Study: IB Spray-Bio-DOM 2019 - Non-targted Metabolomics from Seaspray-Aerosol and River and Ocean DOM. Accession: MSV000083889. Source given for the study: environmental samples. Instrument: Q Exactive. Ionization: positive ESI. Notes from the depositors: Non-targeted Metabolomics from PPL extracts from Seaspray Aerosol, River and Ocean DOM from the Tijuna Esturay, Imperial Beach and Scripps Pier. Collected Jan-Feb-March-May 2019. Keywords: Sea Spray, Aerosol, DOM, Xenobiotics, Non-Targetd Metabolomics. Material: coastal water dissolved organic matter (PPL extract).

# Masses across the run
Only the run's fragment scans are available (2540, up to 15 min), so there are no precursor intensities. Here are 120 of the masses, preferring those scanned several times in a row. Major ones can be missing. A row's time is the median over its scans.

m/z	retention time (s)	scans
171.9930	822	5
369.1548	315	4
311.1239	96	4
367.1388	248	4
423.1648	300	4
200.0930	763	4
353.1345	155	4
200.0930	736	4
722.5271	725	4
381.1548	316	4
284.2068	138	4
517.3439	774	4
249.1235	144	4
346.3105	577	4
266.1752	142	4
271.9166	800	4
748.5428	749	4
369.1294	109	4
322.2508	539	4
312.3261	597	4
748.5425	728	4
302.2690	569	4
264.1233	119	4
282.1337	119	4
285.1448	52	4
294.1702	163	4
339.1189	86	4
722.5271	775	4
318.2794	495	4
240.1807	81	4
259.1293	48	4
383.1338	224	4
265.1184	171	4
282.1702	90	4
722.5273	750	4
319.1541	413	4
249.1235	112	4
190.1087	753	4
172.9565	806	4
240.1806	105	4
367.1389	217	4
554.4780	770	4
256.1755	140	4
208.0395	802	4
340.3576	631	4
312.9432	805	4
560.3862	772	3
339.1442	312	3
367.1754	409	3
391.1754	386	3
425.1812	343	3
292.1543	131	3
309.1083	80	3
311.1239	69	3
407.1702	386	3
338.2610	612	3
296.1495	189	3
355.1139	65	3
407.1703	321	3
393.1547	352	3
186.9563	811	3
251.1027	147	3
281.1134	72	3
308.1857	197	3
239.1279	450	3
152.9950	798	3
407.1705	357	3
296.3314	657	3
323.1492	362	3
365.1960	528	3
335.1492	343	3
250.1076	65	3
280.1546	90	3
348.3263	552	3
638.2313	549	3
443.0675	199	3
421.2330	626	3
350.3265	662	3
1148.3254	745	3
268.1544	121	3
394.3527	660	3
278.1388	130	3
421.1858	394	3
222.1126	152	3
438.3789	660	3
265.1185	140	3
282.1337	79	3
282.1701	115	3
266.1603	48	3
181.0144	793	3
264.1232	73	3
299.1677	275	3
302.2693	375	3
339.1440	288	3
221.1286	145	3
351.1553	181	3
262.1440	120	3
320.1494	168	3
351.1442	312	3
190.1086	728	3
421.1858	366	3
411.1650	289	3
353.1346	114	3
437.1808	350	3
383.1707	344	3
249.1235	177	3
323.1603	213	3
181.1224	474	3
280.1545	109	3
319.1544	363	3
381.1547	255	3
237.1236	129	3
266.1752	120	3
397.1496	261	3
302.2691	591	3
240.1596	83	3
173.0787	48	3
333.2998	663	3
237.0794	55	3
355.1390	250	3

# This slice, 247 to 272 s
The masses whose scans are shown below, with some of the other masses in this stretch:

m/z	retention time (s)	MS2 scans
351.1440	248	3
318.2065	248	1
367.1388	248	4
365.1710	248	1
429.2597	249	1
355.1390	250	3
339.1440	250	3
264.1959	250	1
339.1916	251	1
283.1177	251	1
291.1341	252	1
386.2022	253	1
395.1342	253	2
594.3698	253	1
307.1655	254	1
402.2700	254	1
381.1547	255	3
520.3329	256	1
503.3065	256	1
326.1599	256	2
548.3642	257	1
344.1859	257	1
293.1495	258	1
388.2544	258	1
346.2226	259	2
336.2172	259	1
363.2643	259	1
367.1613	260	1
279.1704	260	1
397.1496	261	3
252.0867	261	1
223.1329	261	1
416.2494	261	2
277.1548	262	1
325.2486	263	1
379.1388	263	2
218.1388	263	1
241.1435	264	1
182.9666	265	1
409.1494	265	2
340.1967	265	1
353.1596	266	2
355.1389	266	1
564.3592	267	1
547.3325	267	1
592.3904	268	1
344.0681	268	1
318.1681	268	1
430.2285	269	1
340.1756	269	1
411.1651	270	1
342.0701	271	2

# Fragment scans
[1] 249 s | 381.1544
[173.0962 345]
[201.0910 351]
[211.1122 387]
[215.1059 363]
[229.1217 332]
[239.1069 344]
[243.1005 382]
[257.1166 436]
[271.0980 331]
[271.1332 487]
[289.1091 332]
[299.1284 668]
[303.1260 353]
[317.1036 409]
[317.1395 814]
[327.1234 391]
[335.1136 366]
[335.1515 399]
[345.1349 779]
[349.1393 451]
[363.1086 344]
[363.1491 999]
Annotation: Losses from the precursor: C2H6O to 335.1136, 3 H2O to 327.1234, CH2O2 + H2O to 317.1395, C6H12O6 to 201.0910.

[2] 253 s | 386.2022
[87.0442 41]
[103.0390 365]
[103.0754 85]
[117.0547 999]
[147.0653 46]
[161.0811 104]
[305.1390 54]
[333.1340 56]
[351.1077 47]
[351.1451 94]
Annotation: [M+NH4]+ of C15H28O10; a weak lead is COC(=O)COCCOCCOCCOCCOCCOCC(=O)O or something close to it.
Candidates for C15H28O10 [M+NH4]+, with the chance of each:
COC(=O)COCCOCCOCCOCCOCCOCC(=O)O (25%)
other (75%)
Peak assignments:
161.0811 C7H13O4+
147.0653 C6H11O4+
117.0547 C5H9O3+
103.0754 C5H11O2+
103.0390 C4H7O3+
87.0442 C4H7O2+

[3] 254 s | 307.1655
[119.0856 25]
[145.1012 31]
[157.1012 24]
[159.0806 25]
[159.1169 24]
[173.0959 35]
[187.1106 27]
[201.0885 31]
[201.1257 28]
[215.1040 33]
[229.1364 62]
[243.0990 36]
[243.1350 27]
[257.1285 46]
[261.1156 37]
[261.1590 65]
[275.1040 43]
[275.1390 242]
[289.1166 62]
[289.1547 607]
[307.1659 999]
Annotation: Ion C16H23N2O4+, likely [M+H]+ of C16H22N2O4; structure open.
Peak assignments:
307.1659 precursor
289.1547 C16H21N2O3+ (H2O lost)
275.1390 C15H19N2O3+ (CH4O lost)
261.1590 C15H21N2O2+ (CH2O2 lost)
257.1285 C15H17N2O2+
243.1350 C11H19N2O4+ (C5H4 lost)
173.0959 C12H13O+
159.1169 C12H15+
159.0806 C11H11O+
157.1012 C12H13+
145.1012 C11H13+
119.0856 C9H11+

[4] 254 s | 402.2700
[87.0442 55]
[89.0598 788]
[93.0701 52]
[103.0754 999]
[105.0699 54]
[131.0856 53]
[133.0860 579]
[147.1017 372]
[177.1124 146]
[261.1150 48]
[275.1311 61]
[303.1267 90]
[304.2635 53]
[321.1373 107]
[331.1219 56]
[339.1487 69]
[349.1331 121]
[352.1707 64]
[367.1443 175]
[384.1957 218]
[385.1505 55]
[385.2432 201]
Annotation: [M+NH4]+ of C17H36O9; a weak lead is COCCOCCOCCOCCOCCOCCOCCOCCO or something close to it.
Candidates for C17H36O9 [M+NH4]+, with the chance of each:
COCCOCCOCCOCCOCCOCCOCCOCCO (35%)
other (65%)
Peak assignments:
385.2432 C17H37O9+ (NH3 lost)
177.1124 C8H17O4+
147.1017 C7H15O3+
133.0860 C6H13O3+
131.0856 C10H11+
105.0699 C8H9+
103.0754 C5H11O2+
93.0701 C7H9+
89.0598 C4H9O2+
87.0442 C4H7O2+

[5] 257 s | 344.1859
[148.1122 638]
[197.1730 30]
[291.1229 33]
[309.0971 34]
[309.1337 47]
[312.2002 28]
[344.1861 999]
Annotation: Tentative composition C20H26NO4+.
Peak assignments:
344.1861 precursor
148.1122 C10H14N+

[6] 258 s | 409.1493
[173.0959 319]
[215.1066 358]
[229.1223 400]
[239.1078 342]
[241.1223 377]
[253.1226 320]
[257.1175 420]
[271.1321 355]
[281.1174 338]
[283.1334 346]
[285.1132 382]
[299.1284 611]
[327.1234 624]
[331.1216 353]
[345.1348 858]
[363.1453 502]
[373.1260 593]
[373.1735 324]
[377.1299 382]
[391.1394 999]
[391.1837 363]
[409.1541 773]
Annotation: [M+H]+ of C20H24O9; a weak lead is Eurycomanone, C=C1C(O)C2(O)OCC34C(CC5C(C)=CC(=O)C(O)C5(C)C23)OC(=O)C(O)C14O or something close to it.
Candidates for C20H24O9 [M+H]+, with the chance of each:
Eurycomanone, C=C1C(O)C2(O)OCC34C(CC5C(C)=CC(=O)C(O)C5(C)C23)OC(=O)C(O)C14O (19%)
CC1C(=O)OC2C(O)C34C5CC(C(C)(C)C)C36CC(=O)OC6OC4(C(=O)O5)C12O (9%)
CC1=CC(=O)C(O)C2(C)C1CC1OC(=O)C(O)C3(O)C(C)C4(O)C(=O)OCC13C42 (7%)
other (65%)
Peak assignments:
409.1541 precursor
391.1394 C20H23O8+ (H2O lost)
327.1234 C19H19O5+
299.1284 C18H19O4+
285.1132 C17H17O4+
283.1334 C18H19O3+
281.1174 C18H17O3+
271.1321 C17H19O3+
257.1175 C16H17O3+
253.1226 C17H17O2+
241.1223 C16H17O2+
229.1223 C15H17O2+
215.1066 C14H15O2+
173.0959 C12H13O+

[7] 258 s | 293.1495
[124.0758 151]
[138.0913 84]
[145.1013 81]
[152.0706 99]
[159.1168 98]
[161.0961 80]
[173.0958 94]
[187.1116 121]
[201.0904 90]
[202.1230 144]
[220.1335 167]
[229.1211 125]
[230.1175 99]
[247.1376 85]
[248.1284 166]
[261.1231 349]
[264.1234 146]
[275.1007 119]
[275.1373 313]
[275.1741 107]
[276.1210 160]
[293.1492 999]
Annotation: Ion C15H21N2O4+, likely [M+H]+ of C15H20N2O4; structure open.
Peak assignments:
293.1492 precursor
264.1234 C14H18NO4+ (CH3N lost)
261.1231 C14H17N2O3+ (CH4O lost)
248.1284 C14H18NO3+ (CH3NO lost)
230.1175 C14H16NO2+ (CH5NO2 lost)
220.1335 C13H18NO2+ (C2H3NO2 lost)
202.1230 C13H16NO+ (C2H5NO3 lost)
201.0904 C13H13O2+ (C2H8N2O2 lost)
187.1116 C13H15O+
173.0958 C12H13O+
161.0961 C11H13O+
159.1168 C12H15+
152.0706 C8H10NO2+
145.1013 C11H13+
138.0913 C8H12NO+
124.0758 C7H10NO+

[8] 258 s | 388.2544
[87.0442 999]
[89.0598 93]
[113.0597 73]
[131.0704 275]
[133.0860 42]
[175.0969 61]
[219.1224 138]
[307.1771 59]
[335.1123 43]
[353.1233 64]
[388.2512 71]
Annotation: Likely Octaethylene glycol, OCCOCCOCCOCCOCCOCCOCCOCCO or a close isomer (C16H34O9, [M+NH4]+).
Candidates for C16H34O9 [M+NH4]+, with the chance of each:
Octaethylene glycol, OCCOCCOCCOCCOCCOCCOCCOCCO (50%)
other (50%)
Peak assignments:
388.2512 precursor
175.0969 C8H15O4+
133.0860 C6H13O3+
131.0704 C6H11O3+
113.0597 C6H9O2+
89.0598 C4H9O2+
87.0442 C4H7O2+

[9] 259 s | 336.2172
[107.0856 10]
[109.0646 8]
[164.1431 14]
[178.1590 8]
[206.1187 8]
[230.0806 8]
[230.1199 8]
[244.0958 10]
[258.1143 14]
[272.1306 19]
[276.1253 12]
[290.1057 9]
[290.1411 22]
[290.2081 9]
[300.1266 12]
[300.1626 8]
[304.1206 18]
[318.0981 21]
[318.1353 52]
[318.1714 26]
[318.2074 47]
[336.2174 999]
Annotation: Tentative composition C19H30NO4+. Another ion of the same compound would help confirm this.

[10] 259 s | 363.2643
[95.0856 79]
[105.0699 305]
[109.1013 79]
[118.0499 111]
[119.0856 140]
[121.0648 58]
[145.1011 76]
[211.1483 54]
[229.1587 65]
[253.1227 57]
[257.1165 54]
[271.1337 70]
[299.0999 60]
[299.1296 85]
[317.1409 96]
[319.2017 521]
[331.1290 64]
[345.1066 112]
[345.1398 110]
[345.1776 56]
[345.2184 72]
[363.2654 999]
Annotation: Tentative composition C21H35N2O3+. A better scan would help confirm this.
Peak assignments:
363.2654 precursor
319.2017 C18H27N2O3+ (C3H8 lost)
229.1587 C16H21O+
145.1011 C11H13+
121.0648 C8H9O+
119.0856 C9H11+
118.0499 C4H8NO3+
109.1013 C8H13+
105.0699 C8H9+
95.0856 C7H11+

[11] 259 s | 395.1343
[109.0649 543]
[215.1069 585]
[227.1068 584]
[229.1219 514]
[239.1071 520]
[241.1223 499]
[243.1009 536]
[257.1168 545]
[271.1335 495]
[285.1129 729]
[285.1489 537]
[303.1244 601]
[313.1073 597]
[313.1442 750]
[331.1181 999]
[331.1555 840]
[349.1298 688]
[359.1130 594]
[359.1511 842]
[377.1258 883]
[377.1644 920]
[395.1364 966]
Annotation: Ion C19H23O9+, likely [M+H]+ of C19H22O9; structure open.
Peak assignments:
395.1364 precursor
359.1130 C19H19O7+ (2 H2O lost)
331.1181 C18H19O6+ (CH2O2 + H2O lost)
313.1073 C18H17O5+
285.1129 C17H17O4+
271.1335 C17H19O3+
257.1168 C16H17O3+
243.1009 C15H15O3+
241.1223 C16H17O2+
239.1071 C16H15O2+
229.1219 C15H17O2+
227.1068 C15H15O2+
215.1069 C14H15O2+
109.0649 C7H9O+

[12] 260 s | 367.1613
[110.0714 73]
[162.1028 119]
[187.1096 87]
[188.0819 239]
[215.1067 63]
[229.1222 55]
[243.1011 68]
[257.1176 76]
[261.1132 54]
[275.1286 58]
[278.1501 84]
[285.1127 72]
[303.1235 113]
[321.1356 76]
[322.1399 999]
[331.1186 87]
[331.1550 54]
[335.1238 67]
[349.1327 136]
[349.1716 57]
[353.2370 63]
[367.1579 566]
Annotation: Losses from the precursor: CH3NO to 322.1399. Small ions: 162.1028 C9H12N3+, 110.0714 C5H8N3+. Ranked ion formulas (unconfirmed): C16H23N4O6+, score 0.14.

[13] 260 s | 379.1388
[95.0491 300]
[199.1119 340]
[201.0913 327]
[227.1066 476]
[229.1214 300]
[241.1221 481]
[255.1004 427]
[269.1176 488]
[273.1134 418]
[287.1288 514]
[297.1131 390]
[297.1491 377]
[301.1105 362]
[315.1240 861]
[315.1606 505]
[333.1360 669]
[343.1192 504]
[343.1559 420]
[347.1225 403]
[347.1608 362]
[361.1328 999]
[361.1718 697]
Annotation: The ion is C19H23O8+.
Peak assignments:
297.1131 C18H17O4+
287.1288 C17H19O4+ (C2H4O4 lost)
269.1176 C17H17O3+
241.1221 C16H17O2+
227.1066 C15H15O2+
201.0913 C13H13O2+
199.1119 C14H15O+
95.0491 C6H7O+

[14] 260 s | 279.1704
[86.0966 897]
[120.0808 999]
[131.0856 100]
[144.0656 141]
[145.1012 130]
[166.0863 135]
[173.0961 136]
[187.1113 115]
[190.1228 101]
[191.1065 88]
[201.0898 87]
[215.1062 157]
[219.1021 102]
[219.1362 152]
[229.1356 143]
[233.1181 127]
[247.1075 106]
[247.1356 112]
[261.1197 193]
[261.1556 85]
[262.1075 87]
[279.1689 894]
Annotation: [M+H]+ of C15H22N2O3; a weak lead is H-Leu-Phe-OH, CC(C)CC(N)C(=O)NC(Cc1ccccc1)C(=O)O or something close to it.
Peak assignments:
279.1689 precursor
233.1181 C14H17O3+ (CH6N2 lost)
219.1021 C13H15O3+ (C2H8N2 lost)
215.1062 C14H15O2+
191.1065 C12H15O2+ (C3H8N2O lost)
190.1228 C12H16NO+ (C3H7NO2 lost)
187.1113 C13H15O+ (C2H8N2O2 lost)
173.0961 C12H13O+
166.0863 C9H12NO2+
145.1012 C11H13+
144.0656 C6H10NO3+
131.0856 C10H11+
120.0808 C8H10N+
86.0966 C5H12N+

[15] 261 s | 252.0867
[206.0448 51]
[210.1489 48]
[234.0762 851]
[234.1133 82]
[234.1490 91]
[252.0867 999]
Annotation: The ion is C12H14NO5+.
Peak assignments:
252.0867 precursor
234.0762 C12H12NO4+ (H2O lost)
206.0448 C10H8NO4+ (C2H6O lost)

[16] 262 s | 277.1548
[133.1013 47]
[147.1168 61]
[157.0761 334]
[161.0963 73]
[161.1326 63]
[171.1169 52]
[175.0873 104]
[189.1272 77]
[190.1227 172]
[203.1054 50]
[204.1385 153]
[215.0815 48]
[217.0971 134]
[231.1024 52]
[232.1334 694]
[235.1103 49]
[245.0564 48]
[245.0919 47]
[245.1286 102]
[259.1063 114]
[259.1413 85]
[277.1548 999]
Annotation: Ion C15H21N2O3+, likely [M+H]+ of C15H20N2O3; structure open.
Peak assignments:
277.1548 precursor
245.1286 C14H17N2O2+ (CH4O lost)
232.1334 C14H18NO2+ (CH3NO lost)
231.1024 C14H15O3+ (CH6N2 lost)
217.0971 C12H13N2O2+ (C3H8O lost)
215.0815 C12H11N2O2+
204.1385 C13H18NO+ (C2H3NO2 lost)
190.1227 C12H16NO+ (C3H5NO2 lost)
189.1272 C13H17O+ (C2H4N2O2 lost)
175.0873 C10H11N2O+
171.1169 C13H15+
161.1326 C12H17+
161.0963 C11H13O+
157.0761 C10H9N2+
147.1168 C11H15+
133.1013 C10H13+

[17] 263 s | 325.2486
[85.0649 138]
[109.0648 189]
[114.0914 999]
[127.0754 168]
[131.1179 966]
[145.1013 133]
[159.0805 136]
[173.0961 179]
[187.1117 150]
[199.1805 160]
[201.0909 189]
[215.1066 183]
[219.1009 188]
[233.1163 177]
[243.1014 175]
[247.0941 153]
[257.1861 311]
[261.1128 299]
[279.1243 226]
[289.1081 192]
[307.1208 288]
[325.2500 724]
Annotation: Tentative composition C18H33N2O3+.
Peak assignments:
325.2500 precursor
257.1861 C13H25N2O3+ (C5H8 lost)
199.1805 C11H23N2O+
173.0961 C12H13O+
159.0805 C11H11O+
145.1013 C11H13+
131.1179 C6H15N2O+
127.0754 C7H11O2+
114.0914 C6H12NO+
109.0648 C7H9O+
85.0649 C5H9O+

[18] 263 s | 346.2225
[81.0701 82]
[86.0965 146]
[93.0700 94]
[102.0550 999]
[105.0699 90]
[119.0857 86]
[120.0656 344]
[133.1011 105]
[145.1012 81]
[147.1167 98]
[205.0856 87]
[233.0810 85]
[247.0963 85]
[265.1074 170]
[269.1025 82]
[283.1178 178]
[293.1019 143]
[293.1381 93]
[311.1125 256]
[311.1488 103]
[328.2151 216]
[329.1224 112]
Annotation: Ranked ion formulas (unconfirmed): C17H32NO6+, score 0.77. Top candidate: [M+H]+ of C17H31NO6. Under C17H32NO6+: assigned ions: 147.1167 C11H15+, 145.1012 C11H13+, 133.1011 C10H13+, 120.0656 C4H10NO3+, 119.0857 C9H11+, 105.0699 C8H9+, 102.0550 C4H8NO2+, 93.0700 C7H9+, 86.0965 C5H12N+, 81.0701 C6H9+.

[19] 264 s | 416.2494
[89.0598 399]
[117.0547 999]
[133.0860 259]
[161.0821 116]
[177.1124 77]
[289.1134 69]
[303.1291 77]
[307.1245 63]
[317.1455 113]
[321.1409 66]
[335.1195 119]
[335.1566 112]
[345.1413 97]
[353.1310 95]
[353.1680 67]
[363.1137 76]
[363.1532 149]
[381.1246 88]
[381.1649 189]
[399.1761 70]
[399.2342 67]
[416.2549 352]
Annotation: [M+NH4]+ of C17H34O10; a weak lead is COC(=O)COCCOCCOCCOCCOCCOCCOCCO or something close to it. Likely class: Carboxylic acids and derivatives.
Candidates for C17H34O10 [M+NH4]+, with the chance of each:
COC(=O)COCCOCCOCCOCCOCCOCCOCCO (38%)
other (62%)
Peak assignments:
303.1291 C10H23O10+
289.1134 C9H21O10+
177.1124 C8H17O4+
133.0860 C6H13O3+
117.0547 C5H9O3+
89.0598 C4H9O2+

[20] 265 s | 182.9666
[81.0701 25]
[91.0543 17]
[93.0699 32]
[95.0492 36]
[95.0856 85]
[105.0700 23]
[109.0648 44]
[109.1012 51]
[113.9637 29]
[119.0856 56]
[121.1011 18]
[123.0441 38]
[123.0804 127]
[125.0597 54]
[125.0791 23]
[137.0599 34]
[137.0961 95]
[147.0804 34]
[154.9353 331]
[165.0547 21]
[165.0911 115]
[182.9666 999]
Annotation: Losses from the precursor: C2H4 to 154.9353.

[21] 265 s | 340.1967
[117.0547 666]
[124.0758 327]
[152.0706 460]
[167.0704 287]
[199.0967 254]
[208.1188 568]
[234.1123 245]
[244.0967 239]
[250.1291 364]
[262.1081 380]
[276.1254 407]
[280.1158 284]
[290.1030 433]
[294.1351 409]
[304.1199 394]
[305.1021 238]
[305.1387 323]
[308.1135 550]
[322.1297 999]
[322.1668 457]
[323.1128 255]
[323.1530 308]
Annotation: The ion is C14H30NO8+. A better scan would help confirm this. Some main peaks are unassigned, so the spectrum may be mixed.

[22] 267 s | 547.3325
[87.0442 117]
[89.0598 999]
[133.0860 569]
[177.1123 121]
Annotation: Likely dodecaethylene glycol, OCCOCCOCCOCCOCCOCCOCCOCCOCCOCCOCCOCCO (C24H50O13, [M+H]+). Likely class: Organooxygen compounds.
Candidates for C24H50O13 [M+H]+, with the chance of each:
dodecaethylene glycol, OCCOCCOCCOCCOCCOCCOCCOCCOCCOCCOCCOCCO (84%)
other (16%)
Peak assignments:
177.1123 C8H17O4+
133.0860 C6H13O3+
89.0598 C4H9O2+
87.0442 C4H7O2+

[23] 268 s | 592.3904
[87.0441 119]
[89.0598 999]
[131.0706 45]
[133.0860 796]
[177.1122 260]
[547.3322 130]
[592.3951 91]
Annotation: Ion C26H58NO13+, likely [M+NH4]+ of C26H54O13; structure open. Likely class: Organooxygen compounds.
Candidates for C26H54O13 [M+NH4]+, with the chance of each:
CCOCCOCCOCCOCCOCCOCCOCCOCCOCCOCCOCCOCCO (43%)
OCCOCCOCCOCCOCCOCCCCOCCOCCOCCOCCOCCOCCO (5%)
other (52%)
Peak assignments:
592.3951 precursor
547.3322 C24H51O13+ (C2H7N lost)
177.1122 C8H17O4+
133.0860 C6H13O3+
131.0706 C6H11O3+
89.0598 C4H9O2+
87.0441 C4H7O2+

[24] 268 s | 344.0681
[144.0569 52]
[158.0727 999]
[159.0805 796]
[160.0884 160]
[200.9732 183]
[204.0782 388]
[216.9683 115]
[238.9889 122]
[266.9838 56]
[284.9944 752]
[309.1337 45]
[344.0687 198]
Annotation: Reads as calcium adduct ion (CaC9H22NO8S+).

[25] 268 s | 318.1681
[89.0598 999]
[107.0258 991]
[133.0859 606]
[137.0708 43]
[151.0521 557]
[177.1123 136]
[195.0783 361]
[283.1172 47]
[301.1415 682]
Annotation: [M+NH4]+ of C12H25ClO6; best candidate, uncertain: OCCOCCOCCOCCOCCOCCCl.
Candidates for C12H25ClO6 [M+NH4]+, with the chance of each:
OCCOCCOCCOCCOCCOCCCl (55%)
other (45%)
Peak assignments:
301.1415 C12H26ClO6+ (NH3 lost)
151.0521 C6H12ClO2+
133.0859 C6H13O3+
107.0258 C4H8ClO+
89.0598 C4H9O2+

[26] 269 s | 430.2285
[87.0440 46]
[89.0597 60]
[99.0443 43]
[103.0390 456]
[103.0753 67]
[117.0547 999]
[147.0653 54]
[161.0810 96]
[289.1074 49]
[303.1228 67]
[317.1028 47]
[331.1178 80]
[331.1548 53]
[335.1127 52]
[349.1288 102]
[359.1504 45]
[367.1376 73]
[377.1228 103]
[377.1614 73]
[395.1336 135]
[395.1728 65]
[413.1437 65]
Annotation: Ion C17H36NO11+, likely [M+NH4]+ of C17H32O11; structure open. Likely class: Carboxylic acids and derivatives.
Candidates for C17H32O11 [M+NH4]+, with the chance of each:
COC(=O)COCCOCCOCCOCCOCCOCCOCC(=O)O (44%)
other (56%)
Peak assignments:
161.0810 C7H13O4+
147.0653 C6H11O4+
117.0547 C5H9O3+
103.0753 C5H11O2+
103.0390 C4H7O3+
99.0443 C5H7O2+
89.0597 C4H9O2+
87.0440 C4H7O2+

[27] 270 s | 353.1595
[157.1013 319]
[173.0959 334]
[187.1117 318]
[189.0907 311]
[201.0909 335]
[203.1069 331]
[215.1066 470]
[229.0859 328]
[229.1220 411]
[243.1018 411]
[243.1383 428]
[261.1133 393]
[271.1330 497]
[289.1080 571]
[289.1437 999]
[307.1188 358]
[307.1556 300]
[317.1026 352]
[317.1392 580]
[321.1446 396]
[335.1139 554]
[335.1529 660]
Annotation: Losses from the precursor: 2 H2O to 317.1392, C2H6O to 307.1188, CH2O2 + H2O to 289.1437, C6H12O6 to 173.0959. Small ions: 173.0959 C12H13O+, 157.1013 C12H13+.

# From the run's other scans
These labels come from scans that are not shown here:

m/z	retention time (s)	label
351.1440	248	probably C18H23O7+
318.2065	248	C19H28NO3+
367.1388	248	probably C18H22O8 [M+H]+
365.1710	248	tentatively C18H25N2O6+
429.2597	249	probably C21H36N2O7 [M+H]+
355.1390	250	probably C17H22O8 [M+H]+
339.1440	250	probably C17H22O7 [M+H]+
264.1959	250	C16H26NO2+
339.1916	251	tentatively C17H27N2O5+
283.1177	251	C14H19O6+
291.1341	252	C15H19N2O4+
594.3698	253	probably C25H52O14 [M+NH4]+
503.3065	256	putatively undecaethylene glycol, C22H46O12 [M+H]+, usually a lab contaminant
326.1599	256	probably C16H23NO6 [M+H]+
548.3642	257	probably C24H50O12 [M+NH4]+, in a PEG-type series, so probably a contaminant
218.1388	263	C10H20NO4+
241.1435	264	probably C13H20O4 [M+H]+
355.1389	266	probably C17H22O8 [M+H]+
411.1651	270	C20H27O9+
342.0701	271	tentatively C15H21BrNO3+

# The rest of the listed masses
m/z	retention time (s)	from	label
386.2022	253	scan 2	tentatively COC(=O)COCCOCCOCCOCCOCCOCC(=O)O or an isomer, C15H28O10 [M+NH4]+, usually a lab contaminant
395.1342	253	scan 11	probably C19H22O9 [M+H]+
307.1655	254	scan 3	probably C16H22N2O4 [M+H]+
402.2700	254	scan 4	tentatively COCCOCCOCCOCCOCCOCCOCCOCCO or an isomer, C17H36O9 [M+NH4]+, usually a lab contaminant
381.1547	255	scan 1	unlabelled
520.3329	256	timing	probably [M+NH4]+ of the molecule that gives 503.3065 (putatively undecaethylene glycol), usually a lab contaminant
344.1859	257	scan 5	tentatively C20H26NO4+
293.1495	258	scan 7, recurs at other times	probably C15H20N2O4 [M+H]+ (perhaps background, or a peak's tail)
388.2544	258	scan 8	likely Octaethylene glycol or an isomer, C16H34O9 [M+NH4]+, usually a lab contaminant
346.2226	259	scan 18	unlabelled
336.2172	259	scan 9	tentatively C19H30NO4+
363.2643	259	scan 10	tentatively C21H35N2O3+
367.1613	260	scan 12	unlabelled
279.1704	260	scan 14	tentatively H-Leu-Phe-OH or an isomer, C15H22N2O3 [M+H]+
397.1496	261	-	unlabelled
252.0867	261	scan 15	C12H14NO5+
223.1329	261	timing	probably [M+H-H2O]+ of the molecule that gives 241.1435 (C13H20O4)
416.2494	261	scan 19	tentatively COC(=O)COCCOCCOCCOCCOCCOCCOCCO or an isomer, C17H34O10 [M+NH4]+, usually a lab contaminant
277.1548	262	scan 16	probably C15H20N2O3 [M+H]+
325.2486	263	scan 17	tentatively C18H33N2O3+
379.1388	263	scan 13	C19H23O8+
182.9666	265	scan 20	unlabelled
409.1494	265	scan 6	tentatively Eurycomanone or an isomer, C20H24O9 [M+H]+
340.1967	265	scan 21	probably C14H30NO8+ (the spectrum may be mixed)
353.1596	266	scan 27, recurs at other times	unlabelled (perhaps background, or a peak's tail)
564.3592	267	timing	probably [M+NH4]+ of the molecule that gives 547.3325 (likely dodecaethylene glycol), usually a lab contaminant
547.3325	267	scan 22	likely dodecaethylene glycol, C24H50O13 [M+H]+, usually a lab contaminant
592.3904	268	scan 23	probably C26H54O13 [M+NH4]+, in a PEG-type series, so probably a contaminant
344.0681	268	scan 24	probably a calcium adduct ion
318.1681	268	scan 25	tentatively OCCOCCOCCOCCOCCOCCCl, C12H25ClO6 [M+NH4]+, usually a lab contaminant
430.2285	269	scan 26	probably C17H32O11 [M+NH4]+
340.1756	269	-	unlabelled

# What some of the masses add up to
- At 256 s, 2 masses probably come from one molecule, putatively undecaethylene glycol (C22H46O12), usually a lab contaminant: 503.3065 [M+H]+ and 520.3329 [M+NH4]+.
- At 264 s, 2 masses probably come from one molecule, C13H20O4: 241.1435 [M+H]+ and 223.1329 [M+H-H2O]+.
- At 267 s, 2 masses probably come from one molecule, likely dodecaethylene glycol (C24H50O13), usually a lab contaminant: 547.3325 [M+H]+ and 564.3592 [M+NH4]+.